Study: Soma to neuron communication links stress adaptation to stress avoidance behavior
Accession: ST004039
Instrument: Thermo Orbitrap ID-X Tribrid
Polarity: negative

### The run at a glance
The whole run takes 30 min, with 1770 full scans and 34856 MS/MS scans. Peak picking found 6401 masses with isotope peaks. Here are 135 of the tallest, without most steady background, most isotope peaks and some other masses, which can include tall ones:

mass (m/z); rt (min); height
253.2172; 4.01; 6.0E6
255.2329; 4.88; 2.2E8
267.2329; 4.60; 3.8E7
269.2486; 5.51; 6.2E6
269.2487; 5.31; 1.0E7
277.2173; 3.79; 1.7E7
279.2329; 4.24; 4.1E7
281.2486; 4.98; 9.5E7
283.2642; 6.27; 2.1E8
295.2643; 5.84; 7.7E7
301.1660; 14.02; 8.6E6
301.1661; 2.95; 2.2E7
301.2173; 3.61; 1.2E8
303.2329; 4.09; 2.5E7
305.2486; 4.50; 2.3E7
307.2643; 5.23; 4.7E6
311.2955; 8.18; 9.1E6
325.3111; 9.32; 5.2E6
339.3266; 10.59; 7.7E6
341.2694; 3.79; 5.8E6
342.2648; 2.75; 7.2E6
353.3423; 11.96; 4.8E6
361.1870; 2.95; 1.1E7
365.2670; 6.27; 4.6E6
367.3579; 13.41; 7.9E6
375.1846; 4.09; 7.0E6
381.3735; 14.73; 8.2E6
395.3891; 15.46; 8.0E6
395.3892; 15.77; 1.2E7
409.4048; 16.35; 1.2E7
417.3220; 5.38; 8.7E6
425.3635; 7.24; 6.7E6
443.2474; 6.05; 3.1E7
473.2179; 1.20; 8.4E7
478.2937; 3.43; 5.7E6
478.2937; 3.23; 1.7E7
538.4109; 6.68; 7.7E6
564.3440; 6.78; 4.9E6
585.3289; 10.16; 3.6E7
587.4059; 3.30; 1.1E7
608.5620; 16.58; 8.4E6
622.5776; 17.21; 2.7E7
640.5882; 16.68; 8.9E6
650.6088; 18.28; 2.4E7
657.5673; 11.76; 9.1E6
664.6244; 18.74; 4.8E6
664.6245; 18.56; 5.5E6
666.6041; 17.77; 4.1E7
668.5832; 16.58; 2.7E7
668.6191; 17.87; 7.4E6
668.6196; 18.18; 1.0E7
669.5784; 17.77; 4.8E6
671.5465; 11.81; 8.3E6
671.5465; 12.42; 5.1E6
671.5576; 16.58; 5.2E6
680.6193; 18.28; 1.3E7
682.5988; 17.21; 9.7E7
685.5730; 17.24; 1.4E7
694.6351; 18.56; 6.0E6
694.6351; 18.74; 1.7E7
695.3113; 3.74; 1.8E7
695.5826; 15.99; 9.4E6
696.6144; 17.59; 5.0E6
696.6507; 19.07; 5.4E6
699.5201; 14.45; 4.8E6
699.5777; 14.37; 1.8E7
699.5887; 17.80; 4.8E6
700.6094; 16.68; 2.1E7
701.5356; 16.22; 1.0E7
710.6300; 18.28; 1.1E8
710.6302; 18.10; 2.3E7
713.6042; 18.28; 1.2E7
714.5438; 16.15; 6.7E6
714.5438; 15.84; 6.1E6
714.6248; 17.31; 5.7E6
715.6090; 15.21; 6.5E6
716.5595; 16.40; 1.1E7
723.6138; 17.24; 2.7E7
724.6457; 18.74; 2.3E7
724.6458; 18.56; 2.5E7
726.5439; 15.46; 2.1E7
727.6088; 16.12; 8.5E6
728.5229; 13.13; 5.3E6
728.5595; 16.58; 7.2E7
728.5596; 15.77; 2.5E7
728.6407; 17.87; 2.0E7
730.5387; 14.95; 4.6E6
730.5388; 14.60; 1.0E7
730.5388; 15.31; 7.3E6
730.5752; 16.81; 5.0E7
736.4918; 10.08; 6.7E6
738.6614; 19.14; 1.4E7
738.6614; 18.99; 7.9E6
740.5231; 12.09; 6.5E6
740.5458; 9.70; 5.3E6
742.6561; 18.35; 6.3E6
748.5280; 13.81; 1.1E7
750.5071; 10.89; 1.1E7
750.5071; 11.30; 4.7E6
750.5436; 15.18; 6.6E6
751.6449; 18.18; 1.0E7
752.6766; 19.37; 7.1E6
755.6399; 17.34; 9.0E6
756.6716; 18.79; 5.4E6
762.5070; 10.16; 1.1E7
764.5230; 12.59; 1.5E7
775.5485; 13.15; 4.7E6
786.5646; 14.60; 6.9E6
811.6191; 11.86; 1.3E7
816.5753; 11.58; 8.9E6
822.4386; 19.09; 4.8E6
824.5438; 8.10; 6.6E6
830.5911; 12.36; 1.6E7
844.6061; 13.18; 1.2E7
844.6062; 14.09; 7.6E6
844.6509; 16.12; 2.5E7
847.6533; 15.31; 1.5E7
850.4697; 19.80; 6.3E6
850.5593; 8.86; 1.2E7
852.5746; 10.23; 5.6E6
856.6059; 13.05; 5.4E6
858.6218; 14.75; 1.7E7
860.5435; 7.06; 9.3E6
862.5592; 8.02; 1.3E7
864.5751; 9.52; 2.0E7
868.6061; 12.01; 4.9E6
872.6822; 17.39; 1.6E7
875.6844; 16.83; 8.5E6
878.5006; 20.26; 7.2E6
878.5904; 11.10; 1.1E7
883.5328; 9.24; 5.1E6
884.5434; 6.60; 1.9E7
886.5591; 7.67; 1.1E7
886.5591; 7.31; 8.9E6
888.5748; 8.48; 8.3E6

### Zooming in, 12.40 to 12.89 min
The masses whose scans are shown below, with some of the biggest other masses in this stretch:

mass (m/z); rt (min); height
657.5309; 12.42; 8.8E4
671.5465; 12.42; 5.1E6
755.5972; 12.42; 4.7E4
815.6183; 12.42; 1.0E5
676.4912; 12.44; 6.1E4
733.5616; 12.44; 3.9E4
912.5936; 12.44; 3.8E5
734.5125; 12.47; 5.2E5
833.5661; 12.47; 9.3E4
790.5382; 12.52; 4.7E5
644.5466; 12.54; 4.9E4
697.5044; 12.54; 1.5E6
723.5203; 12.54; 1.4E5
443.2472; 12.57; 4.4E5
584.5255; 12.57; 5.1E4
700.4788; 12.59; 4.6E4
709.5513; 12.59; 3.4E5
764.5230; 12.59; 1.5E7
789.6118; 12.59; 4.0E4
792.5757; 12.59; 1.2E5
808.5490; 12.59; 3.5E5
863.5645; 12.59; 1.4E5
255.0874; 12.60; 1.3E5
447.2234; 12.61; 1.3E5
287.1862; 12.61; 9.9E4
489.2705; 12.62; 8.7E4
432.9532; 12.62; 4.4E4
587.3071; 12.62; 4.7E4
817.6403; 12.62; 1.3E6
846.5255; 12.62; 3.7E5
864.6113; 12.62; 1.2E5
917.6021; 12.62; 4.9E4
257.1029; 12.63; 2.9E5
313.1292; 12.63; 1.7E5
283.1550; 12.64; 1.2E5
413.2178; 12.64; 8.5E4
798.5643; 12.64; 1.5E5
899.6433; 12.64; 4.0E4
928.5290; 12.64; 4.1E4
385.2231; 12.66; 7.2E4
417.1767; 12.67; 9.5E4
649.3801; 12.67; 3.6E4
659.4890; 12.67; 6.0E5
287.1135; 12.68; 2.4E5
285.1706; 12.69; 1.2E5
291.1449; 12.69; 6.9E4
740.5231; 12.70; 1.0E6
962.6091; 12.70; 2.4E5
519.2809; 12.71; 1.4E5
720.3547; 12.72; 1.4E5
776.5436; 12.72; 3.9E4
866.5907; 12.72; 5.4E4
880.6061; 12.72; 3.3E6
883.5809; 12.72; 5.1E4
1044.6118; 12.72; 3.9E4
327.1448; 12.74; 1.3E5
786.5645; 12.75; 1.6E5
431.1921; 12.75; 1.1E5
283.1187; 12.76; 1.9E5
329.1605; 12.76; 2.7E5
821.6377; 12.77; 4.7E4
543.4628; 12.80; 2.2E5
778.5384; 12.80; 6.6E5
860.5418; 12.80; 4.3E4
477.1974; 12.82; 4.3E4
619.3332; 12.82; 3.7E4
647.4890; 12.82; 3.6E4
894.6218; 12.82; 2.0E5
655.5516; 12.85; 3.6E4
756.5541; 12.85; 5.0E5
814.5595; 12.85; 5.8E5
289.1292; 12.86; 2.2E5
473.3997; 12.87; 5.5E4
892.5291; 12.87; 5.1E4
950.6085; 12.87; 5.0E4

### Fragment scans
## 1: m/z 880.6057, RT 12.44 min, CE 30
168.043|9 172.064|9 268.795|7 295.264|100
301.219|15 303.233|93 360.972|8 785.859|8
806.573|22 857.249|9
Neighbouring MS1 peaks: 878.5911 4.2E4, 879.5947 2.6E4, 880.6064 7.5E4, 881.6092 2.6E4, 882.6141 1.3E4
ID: PC 19:1_20:4, C47H84NO8P, [M+CH3COO]-; phosphatidylcholine by its class-specific fragments. Chain lengths come from the fragments; sn-positions and double-bond positions are open.
Assigned peaks: 168.043 C4H11NO4P-; 295.264 C19H35O2-; 303.233 C20H31O2-

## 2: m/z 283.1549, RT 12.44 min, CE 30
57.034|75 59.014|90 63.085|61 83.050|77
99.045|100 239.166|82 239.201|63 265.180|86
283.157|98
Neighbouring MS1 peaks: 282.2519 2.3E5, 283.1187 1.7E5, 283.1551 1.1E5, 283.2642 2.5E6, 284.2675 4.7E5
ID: Ion formula C15H23O5-; adduct and structure open. Estimated probability 1.00.
Assigned peaks: 57.034 C3H5O-; 59.014 C2H3O2-; 83.050 C5H7O-; 99.045 C5H7O2-; 239.166 C14H23O3- (CO2 lost); 283.157 C15H23O5- (precursor)

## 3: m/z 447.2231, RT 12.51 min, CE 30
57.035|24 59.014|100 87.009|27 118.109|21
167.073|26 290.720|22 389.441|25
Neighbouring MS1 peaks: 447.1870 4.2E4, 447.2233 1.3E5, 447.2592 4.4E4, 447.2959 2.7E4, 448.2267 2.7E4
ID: Best ion formula, uncertain: C21H35O10-. Estimated probability 0.82.
Assigned peaks: 57.035 C3H5O-; 59.014 C2H3O2-; 87.009 C3H3O3-

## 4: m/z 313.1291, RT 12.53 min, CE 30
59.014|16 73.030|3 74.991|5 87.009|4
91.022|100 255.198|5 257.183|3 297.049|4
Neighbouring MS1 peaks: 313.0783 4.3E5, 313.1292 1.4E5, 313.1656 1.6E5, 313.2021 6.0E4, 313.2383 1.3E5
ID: Ion formula C15H21O7-; adduct and structure open. This ion alone may not settle the call. Much of the strong signal is not assigned to this ion. The spectrum may be mixed.

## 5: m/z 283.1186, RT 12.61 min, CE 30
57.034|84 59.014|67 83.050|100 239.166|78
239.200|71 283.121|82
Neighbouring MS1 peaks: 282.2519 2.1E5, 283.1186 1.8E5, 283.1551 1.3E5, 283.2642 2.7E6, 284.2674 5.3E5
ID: Best ion formula, uncertain: C14H19O6-. Estimated probability 0.79. The spectrum may be mixed.
Assigned peaks: 57.034 C3H5O-; 59.014 C2H3O2-; 83.050 C5H7O-; 283.121 C14H19O6- (precursor)

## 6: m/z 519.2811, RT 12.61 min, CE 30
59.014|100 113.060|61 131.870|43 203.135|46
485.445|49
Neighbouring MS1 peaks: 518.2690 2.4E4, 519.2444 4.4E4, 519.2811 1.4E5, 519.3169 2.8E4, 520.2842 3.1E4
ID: Best ion formula, uncertain: C25H43O11-. This ion alone may not settle the call. Estimated probability 0.67.
Assigned peaks: 59.014 C2H3O2-; 113.060 C6H9O2-

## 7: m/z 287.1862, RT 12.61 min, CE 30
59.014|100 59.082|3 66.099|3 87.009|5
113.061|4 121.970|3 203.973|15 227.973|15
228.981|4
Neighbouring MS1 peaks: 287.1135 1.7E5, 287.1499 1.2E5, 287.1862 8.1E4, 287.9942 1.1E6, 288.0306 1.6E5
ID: Best ion formula, uncertain: C15H27O5-. This ion alone may not settle the call. Estimated probability 0.88. The spectrum may be mixed.
Assigned peaks: 59.014 C2H3O2-; 87.009 C3H3O3-; 113.061 C6H9O2-

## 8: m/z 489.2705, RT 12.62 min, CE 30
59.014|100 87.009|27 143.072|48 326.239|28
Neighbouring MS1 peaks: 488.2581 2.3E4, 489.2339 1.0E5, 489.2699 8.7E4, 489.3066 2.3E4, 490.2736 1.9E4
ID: Best ion formula, uncertain: C24H41O10-. This scan alone may not settle the call. Estimated probability 0.75. The spectrum may be mixed.
Assigned peaks: 59.014 C2H3O2-; 87.009 C3H3O3-; 143.072 C7H11O3-

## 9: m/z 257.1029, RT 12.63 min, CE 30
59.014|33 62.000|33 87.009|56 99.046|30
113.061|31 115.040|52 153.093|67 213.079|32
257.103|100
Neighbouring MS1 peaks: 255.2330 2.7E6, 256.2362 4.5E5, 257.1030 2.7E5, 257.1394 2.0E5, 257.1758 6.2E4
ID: Best ion formula, uncertain: C12H17O6-. Estimated probability 0.66. The spectrum may be mixed.
Assigned peaks: 59.014 C2H3O2-; 87.009 C3H3O3-; 99.046 C5H7O2-; 113.061 C6H9O2-; 115.040 C5H7O3-; 153.093 C9H13O2-; 257.103 C12H17O6- (precursor)

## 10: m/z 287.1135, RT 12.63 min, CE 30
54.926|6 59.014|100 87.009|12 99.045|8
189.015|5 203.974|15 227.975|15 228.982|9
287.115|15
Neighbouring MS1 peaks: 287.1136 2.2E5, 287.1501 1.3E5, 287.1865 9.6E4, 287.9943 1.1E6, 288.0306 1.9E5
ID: Best ion formula, uncertain: C13H19O7-. Estimated probability 0.56. The spectrum may be mixed.
Assigned peaks: 59.014 C2H3O2-; 87.009 C3H3O3-; 99.045 C5H7O2-; 287.115 C13H19O7- (precursor)

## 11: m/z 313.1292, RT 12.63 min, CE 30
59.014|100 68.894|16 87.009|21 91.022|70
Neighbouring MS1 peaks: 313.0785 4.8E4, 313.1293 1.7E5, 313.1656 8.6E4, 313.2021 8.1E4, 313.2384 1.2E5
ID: Best ion formula, uncertain: C15H21O7-. This ion alone may not settle the call. Estimated probability 0.90. The spectrum may be mixed.
Assigned peaks: 59.014 C2H3O2-; 87.009 C3H3O3-

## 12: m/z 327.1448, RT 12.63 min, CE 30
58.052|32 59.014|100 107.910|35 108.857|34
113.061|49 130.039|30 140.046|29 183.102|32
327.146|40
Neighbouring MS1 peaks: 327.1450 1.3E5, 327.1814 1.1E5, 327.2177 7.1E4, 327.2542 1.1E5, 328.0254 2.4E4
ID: Best ion formula, uncertain: C16H23O7-. This scan alone may not settle the call. Estimated probability 0.77. The spectrum may be mixed.
Assigned peaks: 59.014 C2H3O2-; 113.061 C6H9O2-; 183.102 C10H15O3-; 327.146 C16H23O7- (precursor)

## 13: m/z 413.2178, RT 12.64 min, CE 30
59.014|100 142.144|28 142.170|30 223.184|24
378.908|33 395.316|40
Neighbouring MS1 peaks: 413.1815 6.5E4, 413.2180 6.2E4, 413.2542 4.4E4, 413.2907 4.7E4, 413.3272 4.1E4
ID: Best ion formula, uncertain: C21H33O8-. This scan alone may not settle the call. Much of the strong signal is not assigned to this ion. The spectrum may be mixed.

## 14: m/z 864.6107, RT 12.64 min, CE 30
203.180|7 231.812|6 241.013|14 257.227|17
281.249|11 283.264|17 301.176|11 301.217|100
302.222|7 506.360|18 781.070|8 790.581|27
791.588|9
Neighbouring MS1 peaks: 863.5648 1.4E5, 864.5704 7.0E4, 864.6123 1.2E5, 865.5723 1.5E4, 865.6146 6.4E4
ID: Best ion formula, uncertain: C49H87NO9P-.
Assigned peaks: 203.180 C15H23-; 257.227 C19H29-; 281.249 C18H33O2-; 283.264 C18H35O2-; 301.217 C20H29O2-; 506.360 C26H53NO6P-

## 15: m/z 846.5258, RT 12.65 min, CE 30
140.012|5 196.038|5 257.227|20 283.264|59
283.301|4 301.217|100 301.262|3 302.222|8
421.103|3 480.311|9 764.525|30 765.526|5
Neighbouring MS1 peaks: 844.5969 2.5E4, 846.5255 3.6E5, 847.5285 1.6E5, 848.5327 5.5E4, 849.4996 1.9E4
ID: Best ion formula, uncertain: C45H78NNaO10P-.
Assigned peaks: 257.227 C19H29-; 283.264 C18H35O2-; 301.217 C20H29O2-; 764.525 C43H75NO8P- (C2H3NaO2 lost)

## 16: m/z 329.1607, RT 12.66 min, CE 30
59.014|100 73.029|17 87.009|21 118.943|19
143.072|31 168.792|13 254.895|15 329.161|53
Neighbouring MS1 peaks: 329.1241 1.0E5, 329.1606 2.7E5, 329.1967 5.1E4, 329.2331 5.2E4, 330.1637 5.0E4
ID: Ion formula C16H25O7-; adduct and structure open. This scan alone may not settle the call. Estimated probability 0.94.
Assigned peaks: 59.014 C2H3O2-; 73.029 C3H5O2-; 87.009 C3H3O3-; 143.072 C7H11O3-; 329.161 C16H25O7- (precursor)

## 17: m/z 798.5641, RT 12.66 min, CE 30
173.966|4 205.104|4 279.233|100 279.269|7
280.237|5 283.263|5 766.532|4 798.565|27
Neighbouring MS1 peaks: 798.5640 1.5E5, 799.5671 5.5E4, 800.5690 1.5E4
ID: Best ion formula, uncertain: C44H81NO9P-. Estimated probability 0.65.
Assigned peaks: 279.233 C18H31O2-; 279.269 C19H35O-; 798.565 C44H81NO9P- (precursor)

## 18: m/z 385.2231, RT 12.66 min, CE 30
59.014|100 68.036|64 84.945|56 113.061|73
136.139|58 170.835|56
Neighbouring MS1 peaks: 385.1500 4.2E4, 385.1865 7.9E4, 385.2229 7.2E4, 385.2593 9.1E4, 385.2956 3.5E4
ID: Ion formula C20H33O7-; adduct and structure open. This scan alone may not settle the call. Much of the strong signal is not assigned to this ion. The spectrum may be mixed.

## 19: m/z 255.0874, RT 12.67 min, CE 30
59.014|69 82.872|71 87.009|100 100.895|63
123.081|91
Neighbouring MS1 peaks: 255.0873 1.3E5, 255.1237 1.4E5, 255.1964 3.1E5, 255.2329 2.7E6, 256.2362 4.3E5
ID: Best ion formula, uncertain: C12H15O6-. Estimated probability 0.86. The spectrum may be mixed.
Assigned peaks: 59.014 C2H3O2-; 87.009 C3H3O3-; 123.081 C8H11O-

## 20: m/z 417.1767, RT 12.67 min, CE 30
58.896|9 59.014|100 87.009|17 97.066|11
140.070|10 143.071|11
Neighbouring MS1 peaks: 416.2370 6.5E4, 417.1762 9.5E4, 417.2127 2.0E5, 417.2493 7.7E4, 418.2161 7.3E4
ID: Ion formula C19H29O10-; adduct and structure open. This scan alone may not settle the call. Estimated probability 0.94. The spectrum may be mixed.
Assigned peaks: 59.014 C2H3O2-; 87.009 C3H3O3-; 97.066 C6H9O-; 143.071 C7H11O3-

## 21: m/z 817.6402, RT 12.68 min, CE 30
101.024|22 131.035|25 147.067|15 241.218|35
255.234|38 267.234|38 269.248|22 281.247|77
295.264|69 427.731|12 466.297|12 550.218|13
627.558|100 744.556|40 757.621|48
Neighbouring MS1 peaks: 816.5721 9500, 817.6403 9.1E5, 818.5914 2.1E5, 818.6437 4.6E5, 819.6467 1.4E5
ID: Mass differences fit C2H4O2 to 757.621. Formula: undetermined. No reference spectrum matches.

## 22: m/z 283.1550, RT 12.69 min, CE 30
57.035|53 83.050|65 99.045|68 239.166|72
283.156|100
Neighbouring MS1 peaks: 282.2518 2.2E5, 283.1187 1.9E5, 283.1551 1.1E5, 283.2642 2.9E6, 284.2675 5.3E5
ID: Ion formula C15H23O5-; adduct and structure open. Estimated probability 0.98. The spectrum may be mixed.
Assigned peaks: 57.035 C3H5O-; 83.050 C5H7O-; 99.045 C5H7O2-; 283.156 C15H23O5- (precursor)

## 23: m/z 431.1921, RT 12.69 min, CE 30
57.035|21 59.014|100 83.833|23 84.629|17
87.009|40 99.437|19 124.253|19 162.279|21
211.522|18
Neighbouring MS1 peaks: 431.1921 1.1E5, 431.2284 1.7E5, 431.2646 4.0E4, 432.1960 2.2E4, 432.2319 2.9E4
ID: Best ion formula, uncertain: C20H31O10-. Estimated probability 0.62. The spectrum may be mixed.
Assigned peaks: 57.035 C3H5O-; 59.014 C2H3O2-; 87.009 C3H3O3-

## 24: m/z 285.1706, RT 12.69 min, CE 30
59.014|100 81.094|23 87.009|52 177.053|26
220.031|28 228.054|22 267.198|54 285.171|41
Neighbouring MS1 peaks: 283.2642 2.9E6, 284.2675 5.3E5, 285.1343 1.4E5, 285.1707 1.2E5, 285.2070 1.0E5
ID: Best ion formula, uncertain: C15H25O5-. This scan alone may not settle the call. Estimated probability 0.88. The spectrum may be mixed.
Assigned peaks: 59.014 C2H3O2-; 87.009 C3H3O3-; 285.171 C15H25O5- (precursor)

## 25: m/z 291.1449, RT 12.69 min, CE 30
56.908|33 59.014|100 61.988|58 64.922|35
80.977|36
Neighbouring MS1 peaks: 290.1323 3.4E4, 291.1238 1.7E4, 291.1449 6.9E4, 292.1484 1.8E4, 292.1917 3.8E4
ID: Best ion formula, uncertain: C13H23O7-. This scan alone may not settle the call. Much of the strong signal is not assigned to this ion.

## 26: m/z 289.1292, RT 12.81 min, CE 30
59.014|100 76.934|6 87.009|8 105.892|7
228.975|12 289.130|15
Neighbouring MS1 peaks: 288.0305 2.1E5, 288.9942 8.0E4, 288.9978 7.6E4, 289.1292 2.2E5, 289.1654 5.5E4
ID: Ion formula C13H21O7-; adduct and structure open. Estimated probability 0.92.
Assigned peaks: 59.014 C2H3O2-; 87.009 C3H3O3-; 289.130 C13H21O7- (precursor)

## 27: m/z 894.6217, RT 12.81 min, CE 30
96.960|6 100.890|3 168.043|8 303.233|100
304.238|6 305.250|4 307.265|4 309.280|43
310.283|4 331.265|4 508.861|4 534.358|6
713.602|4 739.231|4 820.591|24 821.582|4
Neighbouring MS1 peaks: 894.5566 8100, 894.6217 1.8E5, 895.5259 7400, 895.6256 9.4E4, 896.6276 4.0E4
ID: Level 3: PC 20:1_20:4 | C48H86NO8P | [M+CH3COO]-. Double-bond positions are not determined.
Assigned peaks: 168.043 C4H11NO4P-; 303.233 C20H31O2-; 309.280 C20H37O2-; 331.265 C22H35O2-; 534.358 C27H53NO7P-; 713.602 C46H82O3P-

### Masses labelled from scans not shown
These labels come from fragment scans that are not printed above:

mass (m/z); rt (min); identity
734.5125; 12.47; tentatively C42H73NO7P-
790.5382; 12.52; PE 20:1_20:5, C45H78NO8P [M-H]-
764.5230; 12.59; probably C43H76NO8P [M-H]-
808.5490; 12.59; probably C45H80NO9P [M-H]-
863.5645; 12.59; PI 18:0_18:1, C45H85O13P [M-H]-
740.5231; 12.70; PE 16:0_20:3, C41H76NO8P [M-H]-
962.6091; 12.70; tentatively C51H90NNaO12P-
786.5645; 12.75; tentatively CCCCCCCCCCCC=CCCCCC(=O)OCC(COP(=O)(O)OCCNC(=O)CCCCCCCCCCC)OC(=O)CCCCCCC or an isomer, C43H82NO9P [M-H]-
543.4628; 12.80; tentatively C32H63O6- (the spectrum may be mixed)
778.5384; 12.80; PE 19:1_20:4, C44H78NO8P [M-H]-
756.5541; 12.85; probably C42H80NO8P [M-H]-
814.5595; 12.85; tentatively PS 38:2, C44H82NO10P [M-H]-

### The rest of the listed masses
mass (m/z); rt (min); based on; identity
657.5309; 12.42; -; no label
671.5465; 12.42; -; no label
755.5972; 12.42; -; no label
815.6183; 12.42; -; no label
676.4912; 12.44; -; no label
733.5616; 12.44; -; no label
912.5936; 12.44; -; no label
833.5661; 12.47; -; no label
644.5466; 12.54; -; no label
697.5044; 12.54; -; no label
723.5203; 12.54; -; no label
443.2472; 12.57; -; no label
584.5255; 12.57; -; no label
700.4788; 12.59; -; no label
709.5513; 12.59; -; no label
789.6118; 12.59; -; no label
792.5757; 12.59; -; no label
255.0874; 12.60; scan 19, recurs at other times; tentatively C12H15O6- (the spectrum may be mixed) (perhaps background, or a peak's tail)
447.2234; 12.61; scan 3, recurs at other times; tentatively C21H35O10- (perhaps background, or a peak's tail)
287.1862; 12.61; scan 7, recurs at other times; tentatively C15H27O5- (the spectrum may be mixed) (perhaps background, or a peak's tail)
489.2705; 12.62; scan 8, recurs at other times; tentatively C24H41O10- (the spectrum may be mixed) (perhaps background, or a peak's tail)
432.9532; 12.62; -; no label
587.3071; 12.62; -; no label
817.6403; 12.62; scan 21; no label
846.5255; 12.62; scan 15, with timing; probably [M-H+CH3COONa]- of the molecule that gives 764.5230 (C43H76NO8P)
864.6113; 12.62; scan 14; tentatively C49H87NO9P-
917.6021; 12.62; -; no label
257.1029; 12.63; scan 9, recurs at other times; tentatively C12H17O6- (the spectrum may be mixed) (perhaps background, or a peak's tail)
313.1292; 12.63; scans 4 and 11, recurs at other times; probably C15H21O7- (the spectrum may be mixed) (perhaps background, or a peak's tail)
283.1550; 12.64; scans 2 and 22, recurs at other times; C15H23O5- (perhaps background, or a peak's tail)
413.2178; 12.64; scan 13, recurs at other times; tentatively C21H33O8- (the spectrum may be mixed) (perhaps background, or a peak's tail)
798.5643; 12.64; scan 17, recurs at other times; tentatively C44H81NO9P- (perhaps background, or a peak's tail)
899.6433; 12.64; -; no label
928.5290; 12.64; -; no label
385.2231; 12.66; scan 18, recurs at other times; probably C20H33O7- (the spectrum may be mixed) (perhaps background, or a peak's tail)
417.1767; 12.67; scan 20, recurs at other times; probably C19H29O10- (the spectrum may be mixed) (perhaps background, or a peak's tail)
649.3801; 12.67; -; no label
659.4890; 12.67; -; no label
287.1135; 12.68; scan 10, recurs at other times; tentatively C13H19O7- (the spectrum may be mixed) (perhaps background, or a peak's tail)
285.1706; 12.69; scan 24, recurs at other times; tentatively C15H25O5- (the spectrum may be mixed) (perhaps background, or a peak's tail)
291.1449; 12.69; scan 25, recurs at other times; tentatively C13H23O7- (the spectrum may be mixed) (perhaps background, or a peak's tail)
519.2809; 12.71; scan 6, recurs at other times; tentatively C25H43O11- (perhaps background, or a peak's tail)
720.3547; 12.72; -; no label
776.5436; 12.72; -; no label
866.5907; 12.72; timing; probably [M+HCOO]- of the molecule that gives 880.6061 (PC 19:1_20:4)
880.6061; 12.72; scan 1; PC 19:1_20:4, C47H84NO8P [M+CH3COO]-
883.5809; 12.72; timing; probably [M+NO3]- of the molecule that gives 880.6061 (PC 19:1_20:4)
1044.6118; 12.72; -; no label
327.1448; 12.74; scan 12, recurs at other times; tentatively C16H23O7- (the spectrum may be mixed) (perhaps background, or a peak's tail)
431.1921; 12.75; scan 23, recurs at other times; tentatively C20H31O10- (the spectrum may be mixed) (perhaps background, or a peak's tail)
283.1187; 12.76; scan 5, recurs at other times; tentatively C14H19O6- (the spectrum may be mixed) (perhaps background, or a peak's tail)
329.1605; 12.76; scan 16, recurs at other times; probably C16H25O7- (perhaps background, or a peak's tail)
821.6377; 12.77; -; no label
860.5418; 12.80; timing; probably [M-H+CH3COONa]- of the molecule that gives 778.5384 (PE 19:1_20:4)
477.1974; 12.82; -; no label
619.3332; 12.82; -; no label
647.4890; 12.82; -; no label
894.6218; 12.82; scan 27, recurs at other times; PC 20:1_20:4, C48H86NO8P [M+CH3COO]- (perhaps background, or a peak's tail)
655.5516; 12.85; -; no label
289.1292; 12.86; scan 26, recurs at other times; C13H21O7- (perhaps background, or a peak's tail)
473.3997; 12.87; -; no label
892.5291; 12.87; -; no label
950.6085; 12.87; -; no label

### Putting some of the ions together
- At 12.59 min, 2 masses probably come from one molecule, C43H76NO8P: 764.5230 [M-H]- and 846.5255 [M-H+CH3COONa]-.
- At 12.72 min, 3 masses probably come from one molecule, PC 19:1_20:4 (C47H84NO8P): 880.6061 [M+CH3COO]-, 866.5907 [M+HCOO]- and 883.5809 [M+NO3]-.
- At 12.80 min, 2 masses probably come from one molecule, PE 19:1_20:4 (C44H78NO8P): 778.5384 [M-H]- and 860.5418 [M-H+CH3COONa]-.